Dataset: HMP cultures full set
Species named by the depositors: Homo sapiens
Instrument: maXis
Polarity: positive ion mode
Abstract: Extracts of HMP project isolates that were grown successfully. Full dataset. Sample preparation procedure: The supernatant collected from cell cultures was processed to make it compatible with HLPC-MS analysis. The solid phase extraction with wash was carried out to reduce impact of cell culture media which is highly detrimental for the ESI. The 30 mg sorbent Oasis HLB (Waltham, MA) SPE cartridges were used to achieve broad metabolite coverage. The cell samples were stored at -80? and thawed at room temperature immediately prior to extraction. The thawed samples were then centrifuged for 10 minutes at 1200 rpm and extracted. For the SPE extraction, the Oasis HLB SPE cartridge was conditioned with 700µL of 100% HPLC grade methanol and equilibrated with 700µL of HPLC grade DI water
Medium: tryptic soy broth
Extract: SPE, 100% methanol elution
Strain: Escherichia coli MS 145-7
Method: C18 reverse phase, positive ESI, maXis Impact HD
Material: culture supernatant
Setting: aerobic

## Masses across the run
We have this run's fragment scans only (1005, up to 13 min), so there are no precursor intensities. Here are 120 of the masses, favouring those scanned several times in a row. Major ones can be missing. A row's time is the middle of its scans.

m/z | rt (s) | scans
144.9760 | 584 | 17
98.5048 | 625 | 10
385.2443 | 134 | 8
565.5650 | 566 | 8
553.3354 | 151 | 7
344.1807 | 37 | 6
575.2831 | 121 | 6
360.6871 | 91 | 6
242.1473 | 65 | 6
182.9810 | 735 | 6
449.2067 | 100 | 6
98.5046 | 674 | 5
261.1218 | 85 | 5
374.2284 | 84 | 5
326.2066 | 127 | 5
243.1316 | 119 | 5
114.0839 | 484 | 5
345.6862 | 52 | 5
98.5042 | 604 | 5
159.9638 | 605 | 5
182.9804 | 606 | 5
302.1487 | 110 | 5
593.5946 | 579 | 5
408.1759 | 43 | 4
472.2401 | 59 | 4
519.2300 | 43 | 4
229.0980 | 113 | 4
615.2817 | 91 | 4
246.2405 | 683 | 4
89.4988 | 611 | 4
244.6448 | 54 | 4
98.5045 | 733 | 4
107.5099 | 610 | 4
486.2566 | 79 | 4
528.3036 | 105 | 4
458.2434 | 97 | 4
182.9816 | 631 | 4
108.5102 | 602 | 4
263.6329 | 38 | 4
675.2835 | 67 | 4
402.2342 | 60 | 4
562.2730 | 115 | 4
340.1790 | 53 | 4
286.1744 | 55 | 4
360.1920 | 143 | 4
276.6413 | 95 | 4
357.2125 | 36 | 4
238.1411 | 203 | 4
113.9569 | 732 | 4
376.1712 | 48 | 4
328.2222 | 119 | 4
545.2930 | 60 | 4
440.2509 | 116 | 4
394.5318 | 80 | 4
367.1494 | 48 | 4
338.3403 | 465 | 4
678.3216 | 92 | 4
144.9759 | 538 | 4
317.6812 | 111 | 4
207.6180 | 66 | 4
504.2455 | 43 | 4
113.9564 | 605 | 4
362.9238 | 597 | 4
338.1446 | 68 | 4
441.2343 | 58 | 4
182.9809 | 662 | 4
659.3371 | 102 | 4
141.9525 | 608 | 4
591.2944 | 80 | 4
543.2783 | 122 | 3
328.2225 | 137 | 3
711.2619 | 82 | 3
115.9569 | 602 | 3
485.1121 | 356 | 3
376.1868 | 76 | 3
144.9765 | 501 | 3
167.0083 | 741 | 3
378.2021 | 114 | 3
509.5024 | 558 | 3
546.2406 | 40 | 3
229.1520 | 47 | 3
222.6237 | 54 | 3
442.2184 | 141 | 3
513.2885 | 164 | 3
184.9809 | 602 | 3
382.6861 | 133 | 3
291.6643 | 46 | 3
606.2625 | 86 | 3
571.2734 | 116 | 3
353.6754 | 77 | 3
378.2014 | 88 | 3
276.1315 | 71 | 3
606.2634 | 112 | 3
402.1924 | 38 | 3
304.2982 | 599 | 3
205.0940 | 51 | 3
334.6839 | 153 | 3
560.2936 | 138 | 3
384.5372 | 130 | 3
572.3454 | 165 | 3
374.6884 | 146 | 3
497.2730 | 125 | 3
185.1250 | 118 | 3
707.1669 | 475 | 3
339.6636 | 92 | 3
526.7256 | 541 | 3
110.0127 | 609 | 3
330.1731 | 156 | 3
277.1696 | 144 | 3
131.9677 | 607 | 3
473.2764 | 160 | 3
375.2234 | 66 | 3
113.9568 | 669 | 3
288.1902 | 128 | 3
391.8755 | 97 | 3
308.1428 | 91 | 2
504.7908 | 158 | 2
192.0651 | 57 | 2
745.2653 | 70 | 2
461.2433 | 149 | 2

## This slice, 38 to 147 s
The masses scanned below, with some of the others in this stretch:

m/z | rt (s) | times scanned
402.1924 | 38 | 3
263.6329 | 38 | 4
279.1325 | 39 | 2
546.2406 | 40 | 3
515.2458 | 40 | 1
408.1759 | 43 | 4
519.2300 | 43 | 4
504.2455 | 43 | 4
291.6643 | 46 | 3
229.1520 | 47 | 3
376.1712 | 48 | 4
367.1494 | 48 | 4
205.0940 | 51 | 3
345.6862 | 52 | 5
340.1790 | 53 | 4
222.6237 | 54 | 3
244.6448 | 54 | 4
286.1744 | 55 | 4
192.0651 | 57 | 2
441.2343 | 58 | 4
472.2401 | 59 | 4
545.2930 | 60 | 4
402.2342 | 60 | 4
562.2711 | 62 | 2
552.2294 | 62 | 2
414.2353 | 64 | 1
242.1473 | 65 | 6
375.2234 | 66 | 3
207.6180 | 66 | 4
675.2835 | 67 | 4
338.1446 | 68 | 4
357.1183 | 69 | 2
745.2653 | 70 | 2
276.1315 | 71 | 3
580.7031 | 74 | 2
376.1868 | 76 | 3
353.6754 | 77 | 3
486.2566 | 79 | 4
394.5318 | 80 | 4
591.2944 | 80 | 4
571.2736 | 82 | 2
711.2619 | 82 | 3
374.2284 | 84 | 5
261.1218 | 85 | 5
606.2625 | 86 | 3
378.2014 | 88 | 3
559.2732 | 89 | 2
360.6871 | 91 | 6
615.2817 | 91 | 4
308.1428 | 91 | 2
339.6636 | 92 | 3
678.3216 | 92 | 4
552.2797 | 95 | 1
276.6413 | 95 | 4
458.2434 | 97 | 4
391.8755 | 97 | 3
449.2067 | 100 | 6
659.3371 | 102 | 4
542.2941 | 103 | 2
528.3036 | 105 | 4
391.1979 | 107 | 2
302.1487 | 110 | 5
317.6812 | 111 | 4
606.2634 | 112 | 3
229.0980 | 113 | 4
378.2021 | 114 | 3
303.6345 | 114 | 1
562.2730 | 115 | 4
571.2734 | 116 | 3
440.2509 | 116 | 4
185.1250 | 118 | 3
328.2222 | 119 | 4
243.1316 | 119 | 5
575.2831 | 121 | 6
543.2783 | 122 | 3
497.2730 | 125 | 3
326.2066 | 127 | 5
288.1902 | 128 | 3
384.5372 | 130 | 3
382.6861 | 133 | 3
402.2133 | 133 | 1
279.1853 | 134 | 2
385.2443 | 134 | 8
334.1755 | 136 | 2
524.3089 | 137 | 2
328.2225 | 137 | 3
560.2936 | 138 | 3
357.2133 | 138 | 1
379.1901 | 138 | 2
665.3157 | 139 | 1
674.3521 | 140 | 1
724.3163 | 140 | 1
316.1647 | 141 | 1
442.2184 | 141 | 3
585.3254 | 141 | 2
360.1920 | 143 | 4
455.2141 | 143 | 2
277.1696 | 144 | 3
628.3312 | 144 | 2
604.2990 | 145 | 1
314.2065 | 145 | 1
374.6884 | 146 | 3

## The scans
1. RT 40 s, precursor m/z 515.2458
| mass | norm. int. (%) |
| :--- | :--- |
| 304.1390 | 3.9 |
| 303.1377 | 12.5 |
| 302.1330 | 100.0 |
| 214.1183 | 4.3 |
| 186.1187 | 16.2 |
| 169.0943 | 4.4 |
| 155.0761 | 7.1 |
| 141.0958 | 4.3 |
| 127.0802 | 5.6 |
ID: Likely formula C21H34N6O9 ([M+H]+, ion C21H35N6O9+). Likely class: Carboxylic acids and derivatives.
Peak assignments: 214.1183: C9H16N3O3+; 302.1330: C12H20N3O6+
Possible structures for C21H34N6O9 [M+H]+ (probability): 0.21 CC(C)C(NC(=O)C(N)CC(N)=O)C(=O)N1CCCC1C(=O)NCC(=O)NC(CCC(=O)O)C(=O)O (in silico); 0.79 other

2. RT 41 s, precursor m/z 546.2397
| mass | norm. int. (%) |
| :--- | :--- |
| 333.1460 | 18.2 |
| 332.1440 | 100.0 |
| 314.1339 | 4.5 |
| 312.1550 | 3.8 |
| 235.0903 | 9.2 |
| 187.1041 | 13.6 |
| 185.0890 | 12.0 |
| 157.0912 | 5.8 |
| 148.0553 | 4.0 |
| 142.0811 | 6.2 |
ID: Likely formula C22H35N5O11 ([M+H]+, ion C22H36N5O11+).
Peak assignments: 185.0890: C6H11N5O2+•; 314.1339: C13H20N3O6+; 332.1440: C13H22N3O7+

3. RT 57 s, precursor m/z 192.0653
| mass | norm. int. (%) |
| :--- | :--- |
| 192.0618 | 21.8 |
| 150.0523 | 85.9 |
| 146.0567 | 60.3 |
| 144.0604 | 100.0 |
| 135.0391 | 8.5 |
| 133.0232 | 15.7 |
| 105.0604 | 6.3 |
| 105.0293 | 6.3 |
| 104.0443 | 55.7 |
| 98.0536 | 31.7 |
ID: Ion formula probably C10H10NO3+. A better scan would help confirm this. Much of the strong signal is not assigned to this ion.

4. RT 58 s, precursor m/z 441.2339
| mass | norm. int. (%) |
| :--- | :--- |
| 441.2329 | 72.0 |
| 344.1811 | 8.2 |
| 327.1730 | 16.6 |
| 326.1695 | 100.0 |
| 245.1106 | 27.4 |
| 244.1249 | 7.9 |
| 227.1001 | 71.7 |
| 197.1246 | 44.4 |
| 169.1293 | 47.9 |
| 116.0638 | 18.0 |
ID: Likely formula C20H32N4O7 ([M+H]+, ion C20H33N4O7+).
Peak assignments: 197.1246: C5H17N4O4+; 245.1106: C10H17N2O5+; 326.1695: C15H24N3O5+; 344.1811: C15H26N3O6+; 441.2329: C20H33N4O7+ (precursor)
Possible structures for C20H32N4O7 [M+H]+ (probability): 0.15 CC(C)C(NC(=O)C1CCCN1)C(=O)NC(CCC(=O)O)C(=O)N1CCCC1C(=O)O (in silico); 0.85 other

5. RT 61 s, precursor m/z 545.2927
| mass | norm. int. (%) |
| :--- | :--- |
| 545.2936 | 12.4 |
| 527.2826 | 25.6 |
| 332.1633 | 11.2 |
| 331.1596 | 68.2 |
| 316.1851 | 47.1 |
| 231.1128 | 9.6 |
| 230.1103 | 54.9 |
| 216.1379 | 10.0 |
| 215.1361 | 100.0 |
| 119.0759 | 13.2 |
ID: Likely formula C23H40N6O9 ([M+H]+, ion C23H41N6O9+). Likely class: Carboxylic acids and derivatives.
Peak assignments: 316.1851: C14H26N3O5+; 331.1596: C13H23N4O6+; 527.2826: C23H39N6O8+; 545.2936: C23H41N6O9+ (precursor)
Possible structures for C23H40N6O9 [M+H]+ (probability): 0.22 CC(C)C(NC(=O)C1CCCN1C(=O)C(NC(=O)C(CCC(N)=O)NC(=O)C(N)C(C)O)C(C)O)C(=O)O (in silico); 0.78 other

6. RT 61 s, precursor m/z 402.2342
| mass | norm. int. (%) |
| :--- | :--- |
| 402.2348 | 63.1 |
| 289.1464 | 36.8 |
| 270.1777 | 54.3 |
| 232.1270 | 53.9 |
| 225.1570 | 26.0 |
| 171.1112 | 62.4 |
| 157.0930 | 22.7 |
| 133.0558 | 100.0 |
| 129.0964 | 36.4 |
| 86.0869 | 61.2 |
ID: Likely formula C17H31N5O6 ([M+H]+, ion C17H32N5O6+).

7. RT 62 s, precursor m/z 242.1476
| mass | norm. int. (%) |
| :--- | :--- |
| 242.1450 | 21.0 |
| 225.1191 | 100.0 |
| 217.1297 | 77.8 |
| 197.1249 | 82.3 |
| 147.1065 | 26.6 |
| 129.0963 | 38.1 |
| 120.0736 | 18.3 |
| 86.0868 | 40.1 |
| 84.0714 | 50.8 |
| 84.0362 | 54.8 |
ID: Neutral losses: CH3NO to 197.1249.

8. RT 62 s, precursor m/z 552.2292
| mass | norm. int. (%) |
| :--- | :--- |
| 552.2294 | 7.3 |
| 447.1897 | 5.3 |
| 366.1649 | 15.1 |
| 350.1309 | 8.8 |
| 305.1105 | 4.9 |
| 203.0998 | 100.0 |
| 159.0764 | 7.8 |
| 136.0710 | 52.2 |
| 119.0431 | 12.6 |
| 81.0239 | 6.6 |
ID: Likely formula C24H33N5O10 ([M+H]+, ion C24H34N5O10+). Likely class: Polypeptides.
Peak assignments: 136.0710: C3H10N3O3+; 159.0764: C6H11N2O3+; 366.1649: C17H24N3O6+; 552.2294: C24H34N5O10+ (precursor)
Possible structures for C24H33N5O10 [M+H]+ (probability): 0.54 CC(NC(=O)C(N)CC(=O)O)C(=O)NC(Cc1ccc(O)cc1)C(=O)N1CCCC1C(=O)NC(CO)C(=O)O; 0.46 other

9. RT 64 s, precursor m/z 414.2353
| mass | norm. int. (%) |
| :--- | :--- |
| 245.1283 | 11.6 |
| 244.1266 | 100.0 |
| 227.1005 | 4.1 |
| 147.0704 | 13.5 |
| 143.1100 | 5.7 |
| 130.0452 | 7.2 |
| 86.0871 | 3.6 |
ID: Likely formula C18H31N5O6 ([M+H]+, ion C18H32N5O6+). Likely class: Polypeptides.
Peak assignments: 244.1266: C10H18N3O4+
Possible structures for C18H31N5O6 [M+H]+ (probability): 0.06 CC(N)C(=O)NC(C(=O)N1CCCC1C(=O)NC(CCC(N)=O)C(=O)O)C(C)C (in silico); 0.06 CCC(C)C(NC(=O)CN)C(=O)N1CCCC1C(=O)NC(CCC(N)=O)C(=O)O (in silico); 0.04 CC(C)CC(NC(=O)CN)C(=O)N1CCCC1C(=O)NC(CCC(N)=O)C(=O)O (in silico); 0.84 other

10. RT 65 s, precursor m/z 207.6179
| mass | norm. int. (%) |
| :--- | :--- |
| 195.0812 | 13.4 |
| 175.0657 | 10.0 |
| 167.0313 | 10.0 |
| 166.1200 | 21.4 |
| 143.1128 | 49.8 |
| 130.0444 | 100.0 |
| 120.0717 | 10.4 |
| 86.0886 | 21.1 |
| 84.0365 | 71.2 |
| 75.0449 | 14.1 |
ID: No confident match or formula.

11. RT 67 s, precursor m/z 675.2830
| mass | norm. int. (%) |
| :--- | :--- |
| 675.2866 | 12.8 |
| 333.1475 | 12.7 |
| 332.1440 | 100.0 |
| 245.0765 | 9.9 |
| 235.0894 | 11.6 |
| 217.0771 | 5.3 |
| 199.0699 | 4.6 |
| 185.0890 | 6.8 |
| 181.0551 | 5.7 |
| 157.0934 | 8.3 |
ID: Likely formula C27H42N6O14 ([M+H]+, ion C27H43N6O14+).
Peak assignments: 199.0699: C8H11N2O4+; 675.2866: C27H43N6O14+ (precursor)

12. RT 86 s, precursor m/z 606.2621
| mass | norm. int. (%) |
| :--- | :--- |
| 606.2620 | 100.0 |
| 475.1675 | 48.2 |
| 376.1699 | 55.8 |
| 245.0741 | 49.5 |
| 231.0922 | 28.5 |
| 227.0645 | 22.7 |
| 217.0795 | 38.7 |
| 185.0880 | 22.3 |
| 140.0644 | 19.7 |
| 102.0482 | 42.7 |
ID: Likely formula C24H39N5O13 ([M+H]+, ion C24H40N5O13+).
Peak assignments: 217.0795: C6H11N5O4+•; 227.0645: C9H11N2O5+; 376.1699: C15H26N3O8+; 606.2620: C24H40N5O13+ (precursor)

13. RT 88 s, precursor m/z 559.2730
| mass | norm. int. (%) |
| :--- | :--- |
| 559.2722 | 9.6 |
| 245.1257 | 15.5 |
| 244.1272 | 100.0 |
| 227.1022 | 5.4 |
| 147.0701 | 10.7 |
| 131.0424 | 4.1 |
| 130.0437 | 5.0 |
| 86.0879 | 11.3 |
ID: Ion formula C23H39N6O10+; adduct and structure open.

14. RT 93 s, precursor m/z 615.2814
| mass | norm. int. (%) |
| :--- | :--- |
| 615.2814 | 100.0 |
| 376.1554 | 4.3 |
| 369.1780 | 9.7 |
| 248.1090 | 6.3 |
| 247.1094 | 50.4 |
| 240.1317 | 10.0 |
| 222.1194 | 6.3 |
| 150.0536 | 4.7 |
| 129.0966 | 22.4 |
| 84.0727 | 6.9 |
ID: Likely formula C26H42N6O9S ([M+H]+, ion C26H43N6O9S+). Likely class: Polypeptides.
Peak assignments: 150.0536: C8H8NO2+; 222.1194: C6H16N5O4+; 248.1090: C14H18NOS+; 615.2814: C26H43N6O9S+ (precursor)
Possible structures for C26H42N6O9S [M+H]+ (probability): 0.23 CSCCC(NC(=O)C1CCCN1C(=O)C(CCC(=O)O)NC(=O)C(CCCCN)NC(=O)C1CCC(=O)N1)C(=O)O (in silico); 0.77 other

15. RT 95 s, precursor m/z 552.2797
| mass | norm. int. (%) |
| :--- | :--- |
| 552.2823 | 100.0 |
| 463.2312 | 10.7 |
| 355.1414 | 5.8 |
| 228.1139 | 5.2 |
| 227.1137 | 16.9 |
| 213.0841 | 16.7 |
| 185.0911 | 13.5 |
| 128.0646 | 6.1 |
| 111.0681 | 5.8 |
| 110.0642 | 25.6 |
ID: No annotation.

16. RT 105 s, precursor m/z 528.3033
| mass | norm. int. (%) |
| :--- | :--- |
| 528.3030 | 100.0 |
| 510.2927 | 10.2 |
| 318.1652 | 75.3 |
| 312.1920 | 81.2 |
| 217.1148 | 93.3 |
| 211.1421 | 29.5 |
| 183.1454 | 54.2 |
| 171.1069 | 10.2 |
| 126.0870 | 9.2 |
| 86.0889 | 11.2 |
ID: Likely formula C24H41N5O8 ([M+H]+, ion C24H42N5O8+). Likely class: Polypeptides.
Peak assignments: 312.1920: C15H26N3O4+; 318.1652: C13H24N3O6+; 510.2927: C24H40N5O7+; 528.3030: C24H42N5O8+ (precursor)
Possible structures for C24H41N5O8 [M+H]+ (probability): 0.13 CC(C)CC(NC(=O)C1CCCN1)C(=O)NC(C(=O)N1CCCC1C(=O)NC(C(=O)O)C(C)O)C(C)O (in silico); 0.05 CCC(C)C(NC(=O)C1CCCN1)C(=O)NC(C(=O)N1CCCC1C(=O)NC(C(=O)O)C(C)O)C(C)O (in silico); 0.82 other

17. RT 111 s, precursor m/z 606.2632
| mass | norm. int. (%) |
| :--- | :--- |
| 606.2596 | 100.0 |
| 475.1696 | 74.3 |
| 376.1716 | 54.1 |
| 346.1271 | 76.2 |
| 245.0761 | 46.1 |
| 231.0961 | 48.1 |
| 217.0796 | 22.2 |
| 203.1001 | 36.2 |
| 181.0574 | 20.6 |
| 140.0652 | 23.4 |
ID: Likely formula C24H39N5O13 ([M+H]+, ion C24H40N5O13+).
Peak assignments: 231.0961: C9H15N2O5+; 245.0761: C9H13N2O6+; 346.1271: C15H22O9+•; 475.1696: C23H27N2O9+; 606.2596: C24H40N5O13+ (precursor)

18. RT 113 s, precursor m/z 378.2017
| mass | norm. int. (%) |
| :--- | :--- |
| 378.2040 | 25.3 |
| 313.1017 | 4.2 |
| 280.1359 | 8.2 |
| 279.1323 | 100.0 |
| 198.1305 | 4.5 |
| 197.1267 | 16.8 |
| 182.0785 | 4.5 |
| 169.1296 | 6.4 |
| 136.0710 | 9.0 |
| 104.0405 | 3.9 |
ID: Likely formula C19H27N3O5 ([M+H]+, ion C19H28N3O5+).
Peak assignments: 136.0710: C3H10N3O3+; 197.1267: C10H17N2O2+; 279.1323: C14H19N2O4+; 378.2040: C19H28N3O5+ (precursor)
Possible structures for C19H27N3O5 [M+H]+ (probability): 0.51 Val-Pro-Tyr, CC(C)C(N)C(=O)N1CCCC1C(=O)NC(Cc1ccc(O)cc1)C(=O)O; 0.49 other

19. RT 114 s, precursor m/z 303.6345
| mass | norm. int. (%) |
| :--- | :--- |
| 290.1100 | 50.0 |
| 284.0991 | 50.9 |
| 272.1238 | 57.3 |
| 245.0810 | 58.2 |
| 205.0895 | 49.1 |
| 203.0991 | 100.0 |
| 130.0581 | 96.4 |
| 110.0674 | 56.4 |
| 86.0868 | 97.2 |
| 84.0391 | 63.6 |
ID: Unknown.

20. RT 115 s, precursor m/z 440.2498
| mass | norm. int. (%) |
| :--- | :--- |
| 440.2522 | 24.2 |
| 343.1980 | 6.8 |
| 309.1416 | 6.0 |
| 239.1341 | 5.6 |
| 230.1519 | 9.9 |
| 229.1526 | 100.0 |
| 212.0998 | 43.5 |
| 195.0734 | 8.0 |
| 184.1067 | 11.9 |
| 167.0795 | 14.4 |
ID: Likely formula C20H33N5O6 ([M+H]+, ion C20H34N5O6+).
Peak assignments: 184.1067: C8H14N3O2+; 239.1341: C7H19N4O5+; 343.1980: C15H27N4O5+; 440.2522: C20H34N5O6+ (precursor)
Possible structures for C20H33N5O6 [M+H]+ (probability): 0.09 CC(C)CC(NC(=O)C1CCCN1C(=O)C(CC(N)=O)NC(=O)C1CCCN1)C(=O)O (in silico); 0.06 CCC(C)C(NC(=O)C1CCCN1C(=O)C(CC(N)=O)NC(=O)C1CCCN1)C(=O)O (in silico); 0.85 other

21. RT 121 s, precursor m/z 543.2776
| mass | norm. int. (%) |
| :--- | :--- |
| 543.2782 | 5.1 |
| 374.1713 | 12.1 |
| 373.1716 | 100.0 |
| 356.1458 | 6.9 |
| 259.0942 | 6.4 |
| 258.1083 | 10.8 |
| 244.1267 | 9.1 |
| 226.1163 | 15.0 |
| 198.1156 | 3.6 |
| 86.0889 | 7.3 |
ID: Likely formula C23H38N6O9 ([M+H]+, ion C23H39N6O9+).
Peak assignments: 258.1083: C10H16N3O5+; 373.1716: C15H25N4O7+; 543.2782: C23H39N6O9+ (precursor)
Possible structures for C23H38N6O9 [M+H]+ (probability): 0.12 CCC(C)C(NC(=O)CN)C(=O)N1CCCC1C(=O)NC(CCC(N)=O)C(=O)NC(CCC(=O)O)C(=O)O (in silico); 0.09 CC(C)CC(NC(=O)CN)C(=O)N1CCCC1C(=O)NC(CCC(N)=O)C(=O)NC(CCC(=O)O)C(=O)O (in silico); 0.79 other

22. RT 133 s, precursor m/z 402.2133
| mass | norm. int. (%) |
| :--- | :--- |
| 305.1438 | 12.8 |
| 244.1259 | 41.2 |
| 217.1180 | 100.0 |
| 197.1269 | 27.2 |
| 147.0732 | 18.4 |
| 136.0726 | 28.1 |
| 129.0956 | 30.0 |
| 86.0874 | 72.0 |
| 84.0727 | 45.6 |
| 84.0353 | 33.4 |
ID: Ion formula probably C20H28N5O4+.

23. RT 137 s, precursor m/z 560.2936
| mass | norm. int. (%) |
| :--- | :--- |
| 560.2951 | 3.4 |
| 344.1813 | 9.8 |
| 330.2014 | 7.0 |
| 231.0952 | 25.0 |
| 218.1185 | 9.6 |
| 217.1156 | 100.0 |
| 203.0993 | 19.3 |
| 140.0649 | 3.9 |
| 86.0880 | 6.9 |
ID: Likely formula C24H41N5O10 ([M+H]+, ion C24H42N5O10+). Likely class: Polypeptides.
Peak assignments: 330.2014: C15H28N3O5+; 344.1813: C15H26N3O6+; 560.2951: C24H42N5O10+ (precursor)
Possible structures for C24H41N5O10 [M+H]+ (probability): 0.12 CCC(C)C(NC(=O)C(CCC(=O)O)NC(=O)C(N)C(C)O)C(=O)N1CCCC1C(=O)NC(C(=O)O)C(C)O (in silico); 0.07 CC(C)CC(NC(=O)C(CCC(=O)O)NC(=O)C(N)C(C)O)C(=O)N1CCCC1C(=O)NC(C(=O)O)C(C)O (in silico); 0.81 other

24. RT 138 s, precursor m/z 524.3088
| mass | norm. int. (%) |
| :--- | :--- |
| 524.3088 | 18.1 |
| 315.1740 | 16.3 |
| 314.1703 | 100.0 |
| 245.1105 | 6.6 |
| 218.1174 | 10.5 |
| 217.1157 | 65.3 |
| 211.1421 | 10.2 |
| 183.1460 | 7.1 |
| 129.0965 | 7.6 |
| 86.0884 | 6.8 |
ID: Likely formula C25H41N5O7 ([M+H]+, ion C25H42N5O7+).
Peak assignments: 314.1703: C14H24N3O5+; 524.3088: C25H42N5O7+ (precursor)
Possible structures for C25H41N5O7 [M+H]+ (probability): 0.16 CCC(C)C(NC(=O)C1CCCN1)C(=O)N1CCCC1C(=O)N1CCCC1C(=O)NC(C(=O)O)C(C)O (in silico); 0.08 CC(C)CC(NC(=O)C1CCCN1)C(=O)N1CCCC1C(=O)N1CCCC1C(=O)NC(C(=O)O)C(C)O (in silico); 0.76 other

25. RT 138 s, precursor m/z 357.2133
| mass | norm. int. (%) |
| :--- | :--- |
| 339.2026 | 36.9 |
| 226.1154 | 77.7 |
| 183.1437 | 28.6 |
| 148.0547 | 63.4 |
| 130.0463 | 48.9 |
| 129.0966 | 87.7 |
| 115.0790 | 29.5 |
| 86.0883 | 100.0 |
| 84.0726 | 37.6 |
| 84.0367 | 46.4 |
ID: Ion formula C16H29N4O5+; adduct and structure open. A better scan would help confirm this. Much of the strong signal is not assigned to this ion.

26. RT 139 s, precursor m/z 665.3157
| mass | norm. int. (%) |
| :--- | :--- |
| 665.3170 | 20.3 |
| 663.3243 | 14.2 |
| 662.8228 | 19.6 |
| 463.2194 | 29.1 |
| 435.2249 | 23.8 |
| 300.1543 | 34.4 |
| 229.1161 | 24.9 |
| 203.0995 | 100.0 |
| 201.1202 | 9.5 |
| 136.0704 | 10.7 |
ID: Likely formula C30H44N6O11 ([M+H]+, ion C30H45N6O11+). Likely class: Polypeptides.
Peak assignments: 136.0704: C3H10N3O3+; 300.1543: C13H22N3O5+; 665.3170: C30H45N6O11+ (precursor)

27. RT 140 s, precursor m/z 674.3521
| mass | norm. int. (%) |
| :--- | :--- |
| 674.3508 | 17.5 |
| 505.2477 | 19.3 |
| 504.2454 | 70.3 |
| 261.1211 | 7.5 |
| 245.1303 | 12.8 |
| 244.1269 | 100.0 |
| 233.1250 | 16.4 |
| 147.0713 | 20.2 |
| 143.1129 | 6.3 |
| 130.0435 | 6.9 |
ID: [M+H]+ of C32H47N7O9; a weak lead is CC(N)C(=O)NC(C(=O)N1CCCC1C(=O)NC(Cc1ccc(O)cc1)C(=O)N1CCCC1C(=O)NC(CCC(N)=O)C(=O)O)C(C)C or something close to it.

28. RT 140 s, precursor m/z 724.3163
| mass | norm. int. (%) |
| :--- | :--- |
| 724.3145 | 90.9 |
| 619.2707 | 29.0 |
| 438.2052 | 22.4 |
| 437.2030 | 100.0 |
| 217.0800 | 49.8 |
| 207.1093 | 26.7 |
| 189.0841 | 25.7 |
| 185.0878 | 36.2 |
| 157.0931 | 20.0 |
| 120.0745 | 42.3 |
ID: Likely formula C31H45N7O13 ([M+H]+, ion C31H46N7O13+). Likely class: Polypeptides.
Peak assignments: 619.2707: C28H39N6O10+; 724.3145: C31H46N7O13+ (precursor)
Possible structures for C31H45N7O13 [M+H]+ (probability): 0.16 CC(NC(=O)C(CCC(=O)O)NC(=O)C(N)CO)C(=O)N1CCCC1C(=O)NC(CO)C(=O)NC(Cc1ccccc1)C(=O)NC(CO)C(=O)O (in silico); 0.04 CC(NC(=O)C(CO)NC(=O)C(N)CCC(=O)O)C(=O)N1CCCC1C(=O)NC(CO)C(=O)NC(Cc1ccccc1)C(=O)NC(CO)C(=O)O (in silico); 0.80 other

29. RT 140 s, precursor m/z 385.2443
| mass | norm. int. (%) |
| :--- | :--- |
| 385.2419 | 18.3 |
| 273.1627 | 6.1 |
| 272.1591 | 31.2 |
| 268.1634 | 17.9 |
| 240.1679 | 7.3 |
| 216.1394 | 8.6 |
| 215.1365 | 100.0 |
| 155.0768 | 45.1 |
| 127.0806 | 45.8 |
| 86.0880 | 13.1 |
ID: Likely formula C18H32N4O5 ([M+H]+, ion C18H33N4O5+).

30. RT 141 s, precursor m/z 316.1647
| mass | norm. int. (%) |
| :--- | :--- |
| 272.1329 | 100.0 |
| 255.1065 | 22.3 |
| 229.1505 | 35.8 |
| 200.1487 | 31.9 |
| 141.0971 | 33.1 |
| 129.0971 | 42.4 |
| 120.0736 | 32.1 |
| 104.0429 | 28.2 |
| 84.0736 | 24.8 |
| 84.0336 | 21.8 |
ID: Ion formula C17H22N3O3+; adduct and structure open. This ion alone may not settle the call. Much of the strong signal is not assigned to this ion.

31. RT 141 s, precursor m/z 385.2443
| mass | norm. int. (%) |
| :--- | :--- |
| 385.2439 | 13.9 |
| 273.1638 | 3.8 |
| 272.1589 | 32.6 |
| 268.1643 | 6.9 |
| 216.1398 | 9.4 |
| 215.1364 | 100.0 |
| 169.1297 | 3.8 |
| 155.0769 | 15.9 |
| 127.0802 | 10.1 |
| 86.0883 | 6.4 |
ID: Ion formula C18H33N4O5+; adduct and structure open. A better scan would help confirm this.

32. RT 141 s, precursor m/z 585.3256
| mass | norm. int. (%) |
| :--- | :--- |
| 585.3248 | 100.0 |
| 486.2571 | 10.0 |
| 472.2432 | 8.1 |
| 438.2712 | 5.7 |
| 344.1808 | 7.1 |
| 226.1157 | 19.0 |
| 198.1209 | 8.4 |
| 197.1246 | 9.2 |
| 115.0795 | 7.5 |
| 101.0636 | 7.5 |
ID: [M+H]+ of C26H44N6O9; a weak lead is CC(C)CC(NC(=O)C(CCC(N)=O)NC(=O)C1CCCN1C(=O)C(N)C(C)C)C(=O)NC(CCC(=O)O)C(=O)O or something close to it. Likely class: Polypeptides.
Peak assignments: 197.1246: C5H17N4O4+; 198.1209: C7H14N6O+•; 344.1808: C15H26N3O6+; 472.2432: C25H34N3O6+; 585.3248: C26H45N6O9+ (precursor)
Possible structures for C26H44N6O9 [M+H]+ (probability): 0.21 CC(C)CC(NC(=O)C(CCC(N)=O)NC(=O)C1CCCN1C(=O)C(N)C(C)C)C(=O)NC(CCC(=O)O)C(=O)O; 0.04 CCC(C)C(NC(=O)C(CCC(N)=O)NC(=O)C1CCCN1C(=O)C(N)C(C)C)C(=O)NC(CCC(=O)O)C(=O)O (in silico); 0.75 other

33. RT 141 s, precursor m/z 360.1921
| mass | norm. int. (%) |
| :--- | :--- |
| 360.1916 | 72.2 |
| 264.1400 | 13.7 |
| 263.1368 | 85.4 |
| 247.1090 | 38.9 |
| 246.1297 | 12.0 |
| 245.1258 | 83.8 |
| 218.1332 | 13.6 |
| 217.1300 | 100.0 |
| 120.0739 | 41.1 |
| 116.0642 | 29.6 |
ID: [M+H]+ of C19H25N3O4; a weak lead is Pro-Phe-Pro, O=C(NC(Cc1ccccc1)C(=O)N1CCCC1C(=O)O)C1CCCN1 or something close to it. Likely class: Polypeptides.
Peak assignments: 245.1258: C14H17N2O2+; 247.1090: C16H13N3+•; 263.1368: C14H19N2O3+; 360.1916: C19H26N3O4+ (precursor)

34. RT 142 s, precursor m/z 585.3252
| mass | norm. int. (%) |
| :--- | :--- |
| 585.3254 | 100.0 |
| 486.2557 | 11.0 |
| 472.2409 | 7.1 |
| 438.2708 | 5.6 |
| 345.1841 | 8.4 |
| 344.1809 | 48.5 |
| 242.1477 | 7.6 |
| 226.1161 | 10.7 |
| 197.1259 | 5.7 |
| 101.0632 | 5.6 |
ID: Likely formula C26H44N6O9 ([M+H]+, ion C26H45N6O9+).
Peak assignments: 197.1259: C8H15N5O+•; 344.1809: C15H26N3O6+; 486.2557: C21H36N5O8+; 585.3254: C26H45N6O9+ (precursor)

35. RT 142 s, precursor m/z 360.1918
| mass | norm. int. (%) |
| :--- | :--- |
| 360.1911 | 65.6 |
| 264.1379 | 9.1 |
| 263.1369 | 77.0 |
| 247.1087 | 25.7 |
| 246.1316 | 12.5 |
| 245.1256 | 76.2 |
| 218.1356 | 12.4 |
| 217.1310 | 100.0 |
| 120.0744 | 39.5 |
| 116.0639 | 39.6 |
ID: Likely formula C19H25N3O4 ([M+H]+, ion C19H26N3O4+). Likely class: Polypeptides. A better scan would help confirm this.
Peak assignments: 247.1087: C13H15N2O3+; 263.1369: C14H19N2O3+; 360.1911: C19H26N3O4+ (precursor)
Possible structures for C19H25N3O4 [M+H]+ (probability): 0.36 Pro-Phe-Pro, O=C(NC(Cc1ccccc1)C(=O)N1CCCC1C(=O)O)C1CCCN1; 0.64 other

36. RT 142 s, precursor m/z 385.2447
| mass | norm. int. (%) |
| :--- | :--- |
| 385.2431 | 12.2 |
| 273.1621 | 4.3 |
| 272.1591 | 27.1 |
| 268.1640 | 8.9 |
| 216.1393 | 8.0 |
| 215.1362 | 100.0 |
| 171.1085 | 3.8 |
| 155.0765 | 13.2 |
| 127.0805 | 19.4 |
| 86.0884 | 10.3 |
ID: Ion formula C18H33N4O5+; adduct and structure open. A better scan would help confirm this.

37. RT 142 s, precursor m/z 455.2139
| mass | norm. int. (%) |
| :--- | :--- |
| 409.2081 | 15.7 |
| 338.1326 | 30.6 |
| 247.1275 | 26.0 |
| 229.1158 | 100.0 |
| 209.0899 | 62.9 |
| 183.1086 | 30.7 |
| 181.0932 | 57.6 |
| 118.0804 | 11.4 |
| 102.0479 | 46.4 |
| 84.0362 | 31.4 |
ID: Likely formula C20H30N4O8 ([M+H]+, ion C20H31N4O8+).
Peak assignments: 181.0932: C4H13N4O4+; 183.1086: C4H15N4O4+; 209.0899: C10H13N2O3+; 229.1158: C10H17N2O4+; 247.1275: C10H19N2O5+; 338.1326: C15H20N3O6+; 409.2081: C19H29N4O6+

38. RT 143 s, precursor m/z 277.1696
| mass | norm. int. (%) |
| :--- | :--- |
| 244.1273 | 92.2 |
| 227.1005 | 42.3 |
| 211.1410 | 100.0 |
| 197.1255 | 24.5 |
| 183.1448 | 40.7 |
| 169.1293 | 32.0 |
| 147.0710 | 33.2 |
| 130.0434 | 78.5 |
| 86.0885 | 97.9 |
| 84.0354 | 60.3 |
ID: Ion formula probably C19H21N2+. A better scan would help confirm this. Much of the strong signal is not assigned to this ion.

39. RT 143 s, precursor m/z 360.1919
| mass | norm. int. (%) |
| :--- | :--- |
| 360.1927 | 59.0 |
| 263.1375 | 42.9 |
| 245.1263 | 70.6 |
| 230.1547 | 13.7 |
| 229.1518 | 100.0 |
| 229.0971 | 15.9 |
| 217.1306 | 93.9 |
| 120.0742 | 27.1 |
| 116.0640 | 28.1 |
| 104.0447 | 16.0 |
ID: Ion formula probably C19H26N3O4+.
Peak assignments: 229.0971: C13H13N2O2+; 245.1263: C14H17N2O2+; 263.1375: C14H19N2O3+; 360.1927: C19H26N3O4+ (precursor)
Possible structures for C19H25N3O4 [M+H]+ (probability): 0.19 Pro-Phe-Pro, O=C(NC(Cc1ccccc1)C(=O)N1CCCC1C(=O)O)C1CCCN1; 0.04 Pro-Pro-Phe, O=C(O)C(Cc1ccccc1)NC(=O)C1CCCN1C(=O)C1CCCN1; 0.03 CN1C(=O)C(CO)N(C)C(=O)C2CCCN2C(=O)C1Cc1ccccc1 (in silico); 0.74 other

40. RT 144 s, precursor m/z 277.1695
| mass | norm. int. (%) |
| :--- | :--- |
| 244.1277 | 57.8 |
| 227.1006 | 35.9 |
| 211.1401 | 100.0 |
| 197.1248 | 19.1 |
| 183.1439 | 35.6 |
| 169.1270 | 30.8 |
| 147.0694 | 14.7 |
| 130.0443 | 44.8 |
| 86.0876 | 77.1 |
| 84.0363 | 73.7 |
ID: Ion formula probably C19H21N2+. A better scan would help confirm this. Much of the strong signal is not assigned to this ion.

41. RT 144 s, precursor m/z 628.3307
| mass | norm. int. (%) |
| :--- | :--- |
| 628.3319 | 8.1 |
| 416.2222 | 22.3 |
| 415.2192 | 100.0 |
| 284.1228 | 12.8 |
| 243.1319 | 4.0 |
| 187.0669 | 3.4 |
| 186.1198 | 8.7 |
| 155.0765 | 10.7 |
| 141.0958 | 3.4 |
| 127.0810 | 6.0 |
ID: Likely formula C27H45N7O10 ([M+H]+, ion C27H46N7O10+).
Possible structures for C27H45N7O10 [M+H]+ (probability): 0.08 CCC(C)C(NC(=O)C(CCC(=O)O)NC(=O)CNC(=O)C1CCCN1C(=O)C(NC(=O)C(N)CC(N)=O)C(C)C)C(=O)O (in silico); 0.03 CC(C)CC(NC(=O)C(CCC(=O)O)NC(=O)CNC(=O)C1CCCN1C(=O)C(NC(=O)C(N)CC(N)=O)C(C)C)C(=O)O (in silico); 0.89 other

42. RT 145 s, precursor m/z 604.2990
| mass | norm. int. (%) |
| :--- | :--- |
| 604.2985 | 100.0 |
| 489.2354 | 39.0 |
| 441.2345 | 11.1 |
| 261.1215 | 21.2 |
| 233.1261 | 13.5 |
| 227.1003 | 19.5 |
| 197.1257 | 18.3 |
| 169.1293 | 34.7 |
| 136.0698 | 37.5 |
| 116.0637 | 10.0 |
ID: [M+H]+ of C29H41N5O9; probably beta-casochemotide-1, CC(C)C(NC(=O)C1CCCN1C(=O)C(N)Cc1ccc(O)cc1)C(=O)NC(CCC(=O)O)C(=O)N1CCCC1C(=O)O or a near isomer. Likely class: Polypeptides.
Peak assignments: 197.1257: C8H15N5O+•; 261.1215: C14H17N2O3+; 604.2985: C29H42N5O9+ (precursor)

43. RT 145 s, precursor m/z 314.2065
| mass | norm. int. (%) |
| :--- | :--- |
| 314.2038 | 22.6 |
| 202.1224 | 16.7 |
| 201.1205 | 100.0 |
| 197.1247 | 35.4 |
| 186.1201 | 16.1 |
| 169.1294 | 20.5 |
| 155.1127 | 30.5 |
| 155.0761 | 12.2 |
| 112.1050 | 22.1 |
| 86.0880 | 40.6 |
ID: Ion formula C15H28N3O4+; adduct and structure open. A better scan would help confirm this. Much of the strong signal is not assigned to this ion.

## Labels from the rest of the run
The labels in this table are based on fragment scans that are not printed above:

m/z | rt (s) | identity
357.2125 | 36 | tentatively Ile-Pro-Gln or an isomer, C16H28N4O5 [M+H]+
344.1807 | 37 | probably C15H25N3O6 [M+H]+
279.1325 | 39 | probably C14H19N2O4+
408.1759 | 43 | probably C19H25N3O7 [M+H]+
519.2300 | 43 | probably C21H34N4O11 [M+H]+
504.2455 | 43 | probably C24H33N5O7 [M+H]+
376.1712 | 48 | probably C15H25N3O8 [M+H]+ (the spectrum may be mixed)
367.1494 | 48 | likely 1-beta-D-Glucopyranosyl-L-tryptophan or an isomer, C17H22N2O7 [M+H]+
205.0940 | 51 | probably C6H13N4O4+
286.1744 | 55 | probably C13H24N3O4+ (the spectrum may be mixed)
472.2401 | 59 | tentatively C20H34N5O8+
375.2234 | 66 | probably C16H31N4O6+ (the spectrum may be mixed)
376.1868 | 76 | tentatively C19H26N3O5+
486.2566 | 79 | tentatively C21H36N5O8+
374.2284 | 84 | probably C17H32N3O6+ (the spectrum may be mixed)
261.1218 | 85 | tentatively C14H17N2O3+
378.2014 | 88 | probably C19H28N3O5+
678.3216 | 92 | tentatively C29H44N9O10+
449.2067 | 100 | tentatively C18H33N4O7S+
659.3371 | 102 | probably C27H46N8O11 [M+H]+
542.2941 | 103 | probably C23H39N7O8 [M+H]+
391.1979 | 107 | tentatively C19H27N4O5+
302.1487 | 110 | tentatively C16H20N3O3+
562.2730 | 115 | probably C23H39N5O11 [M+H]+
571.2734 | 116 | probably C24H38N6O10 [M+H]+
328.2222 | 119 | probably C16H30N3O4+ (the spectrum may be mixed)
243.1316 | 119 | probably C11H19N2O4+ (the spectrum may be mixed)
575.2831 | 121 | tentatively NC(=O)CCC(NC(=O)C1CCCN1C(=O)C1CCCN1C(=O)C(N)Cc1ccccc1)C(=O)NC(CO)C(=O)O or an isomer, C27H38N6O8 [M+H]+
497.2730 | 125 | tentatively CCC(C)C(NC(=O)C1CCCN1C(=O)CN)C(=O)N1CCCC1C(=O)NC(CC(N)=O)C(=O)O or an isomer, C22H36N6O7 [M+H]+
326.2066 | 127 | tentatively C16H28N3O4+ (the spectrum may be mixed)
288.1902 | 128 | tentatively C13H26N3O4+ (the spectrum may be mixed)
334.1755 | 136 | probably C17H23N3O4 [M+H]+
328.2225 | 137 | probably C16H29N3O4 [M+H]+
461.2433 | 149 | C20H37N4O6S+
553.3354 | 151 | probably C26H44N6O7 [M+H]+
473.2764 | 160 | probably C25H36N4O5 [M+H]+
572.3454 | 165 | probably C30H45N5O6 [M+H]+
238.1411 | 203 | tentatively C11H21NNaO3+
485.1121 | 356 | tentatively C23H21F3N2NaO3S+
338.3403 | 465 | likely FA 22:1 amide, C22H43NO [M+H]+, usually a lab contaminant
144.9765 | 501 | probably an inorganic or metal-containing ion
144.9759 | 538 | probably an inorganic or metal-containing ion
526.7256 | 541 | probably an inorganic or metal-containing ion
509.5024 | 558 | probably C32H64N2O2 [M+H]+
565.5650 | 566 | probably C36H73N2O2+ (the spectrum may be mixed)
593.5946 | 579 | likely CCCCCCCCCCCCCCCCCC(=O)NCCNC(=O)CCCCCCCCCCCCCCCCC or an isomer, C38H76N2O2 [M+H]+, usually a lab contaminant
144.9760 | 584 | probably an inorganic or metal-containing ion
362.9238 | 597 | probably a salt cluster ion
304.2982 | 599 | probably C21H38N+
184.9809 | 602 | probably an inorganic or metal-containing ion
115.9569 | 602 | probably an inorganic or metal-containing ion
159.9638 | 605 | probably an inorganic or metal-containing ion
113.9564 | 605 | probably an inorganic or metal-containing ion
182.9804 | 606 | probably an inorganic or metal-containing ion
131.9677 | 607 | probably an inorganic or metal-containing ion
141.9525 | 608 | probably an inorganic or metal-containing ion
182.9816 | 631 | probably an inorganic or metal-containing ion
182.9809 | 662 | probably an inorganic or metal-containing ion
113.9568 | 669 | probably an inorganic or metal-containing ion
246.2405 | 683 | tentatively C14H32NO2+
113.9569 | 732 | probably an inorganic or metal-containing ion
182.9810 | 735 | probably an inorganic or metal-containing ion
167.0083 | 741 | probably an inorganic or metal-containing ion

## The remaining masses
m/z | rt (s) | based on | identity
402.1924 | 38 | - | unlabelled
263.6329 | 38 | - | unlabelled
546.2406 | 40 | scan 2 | probably C22H35N5O11 [M+H]+
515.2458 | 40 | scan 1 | probably C21H34N6O9 [M+H]+
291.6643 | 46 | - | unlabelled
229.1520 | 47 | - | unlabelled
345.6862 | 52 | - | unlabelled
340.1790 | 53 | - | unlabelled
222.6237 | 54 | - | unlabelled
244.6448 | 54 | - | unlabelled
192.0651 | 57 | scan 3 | tentatively C10H10NO3+ (the spectrum may be mixed)
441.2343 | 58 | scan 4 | probably C20H32N4O7 [M+H]+
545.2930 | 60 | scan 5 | probably C23H40N6O9 [M+H]+
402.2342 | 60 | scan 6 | probably C17H31N5O6 [M+H]+
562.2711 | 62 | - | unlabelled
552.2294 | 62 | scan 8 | probably C24H33N5O10 [M+H]+
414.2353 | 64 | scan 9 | probably C18H31N5O6 [M+H]+
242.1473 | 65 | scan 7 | unlabelled
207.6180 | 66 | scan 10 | unlabelled
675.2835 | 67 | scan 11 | probably C27H42N6O14 [M+H]+
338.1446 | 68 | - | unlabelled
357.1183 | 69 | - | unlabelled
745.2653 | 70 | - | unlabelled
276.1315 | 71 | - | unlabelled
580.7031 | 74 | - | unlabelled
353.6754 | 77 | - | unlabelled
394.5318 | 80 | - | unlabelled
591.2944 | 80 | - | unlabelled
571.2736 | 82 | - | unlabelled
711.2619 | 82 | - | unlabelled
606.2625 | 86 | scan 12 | probably C24H39N5O13 [M+H]+
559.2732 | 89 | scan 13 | C23H39N6O10+
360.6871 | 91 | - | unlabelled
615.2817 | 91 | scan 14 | probably C26H42N6O9S [M+H]+
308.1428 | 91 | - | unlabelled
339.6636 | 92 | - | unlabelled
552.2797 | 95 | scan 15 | unlabelled
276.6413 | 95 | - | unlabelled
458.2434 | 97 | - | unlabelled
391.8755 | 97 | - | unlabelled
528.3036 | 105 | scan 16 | probably C24H41N5O8 [M+H]+
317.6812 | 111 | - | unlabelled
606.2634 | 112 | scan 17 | probably C24H39N5O13 [M+H]+
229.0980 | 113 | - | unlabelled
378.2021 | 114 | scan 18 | probably C19H27N3O5 [M+H]+
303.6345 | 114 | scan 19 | unlabelled
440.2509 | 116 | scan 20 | probably C20H33N5O6 [M+H]+
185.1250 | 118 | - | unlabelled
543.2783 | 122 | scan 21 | probably C23H38N6O9 [M+H]+
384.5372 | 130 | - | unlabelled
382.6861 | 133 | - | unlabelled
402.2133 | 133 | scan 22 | tentatively C20H28N5O4+
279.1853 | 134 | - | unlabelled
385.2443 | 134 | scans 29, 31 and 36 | probably C18H32N4O5 [M+H]+
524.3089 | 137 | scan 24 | probably C25H41N5O7 [M+H]+
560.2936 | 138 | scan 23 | probably C24H41N5O10 [M+H]+
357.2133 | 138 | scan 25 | probably C16H29N4O5+ (the spectrum may be mixed)
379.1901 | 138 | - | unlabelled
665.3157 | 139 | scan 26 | probably C30H44N6O11 [M+H]+
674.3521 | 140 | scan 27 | tentatively CC(N)C(=O)NC(C(=O)N1CCCC1C(=O)NC(Cc1ccc(O)cc1)C(=O)N1CCCC1C(=O)NC(CCC(N)=O)C(=O)O)C(C)C or an isomer, C32H47N7O9 [M+H]+
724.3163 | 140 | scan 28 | probably C31H45N7O13 [M+H]+
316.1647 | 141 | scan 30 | probably C17H22N3O3+ (the spectrum may be mixed)
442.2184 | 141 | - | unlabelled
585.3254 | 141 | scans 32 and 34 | tentatively CC(C)CC(NC(=O)C(CCC(N)=O)NC(=O)C1CCCN1C(=O)C(N)C(C)C)C(=O)NC(CCC(=O)O)C(=O)O or an isomer, C26H44N6O9 [M+H]+
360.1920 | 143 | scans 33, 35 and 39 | tentatively Pro-Phe-Pro or an isomer, C19H25N3O4 [M+H]+
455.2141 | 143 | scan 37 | probably C20H30N4O8 [M+H]+
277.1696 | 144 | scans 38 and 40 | tentatively C19H21N2+ (the spectrum may be mixed)
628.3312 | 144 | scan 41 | probably C27H45N7O10 [M+H]+
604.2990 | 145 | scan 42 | likely beta-casochemotide-1 or an isomer, C29H41N5O9 [M+H]+
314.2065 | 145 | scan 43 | probably C15H28N3O4+ (the spectrum may be mixed)
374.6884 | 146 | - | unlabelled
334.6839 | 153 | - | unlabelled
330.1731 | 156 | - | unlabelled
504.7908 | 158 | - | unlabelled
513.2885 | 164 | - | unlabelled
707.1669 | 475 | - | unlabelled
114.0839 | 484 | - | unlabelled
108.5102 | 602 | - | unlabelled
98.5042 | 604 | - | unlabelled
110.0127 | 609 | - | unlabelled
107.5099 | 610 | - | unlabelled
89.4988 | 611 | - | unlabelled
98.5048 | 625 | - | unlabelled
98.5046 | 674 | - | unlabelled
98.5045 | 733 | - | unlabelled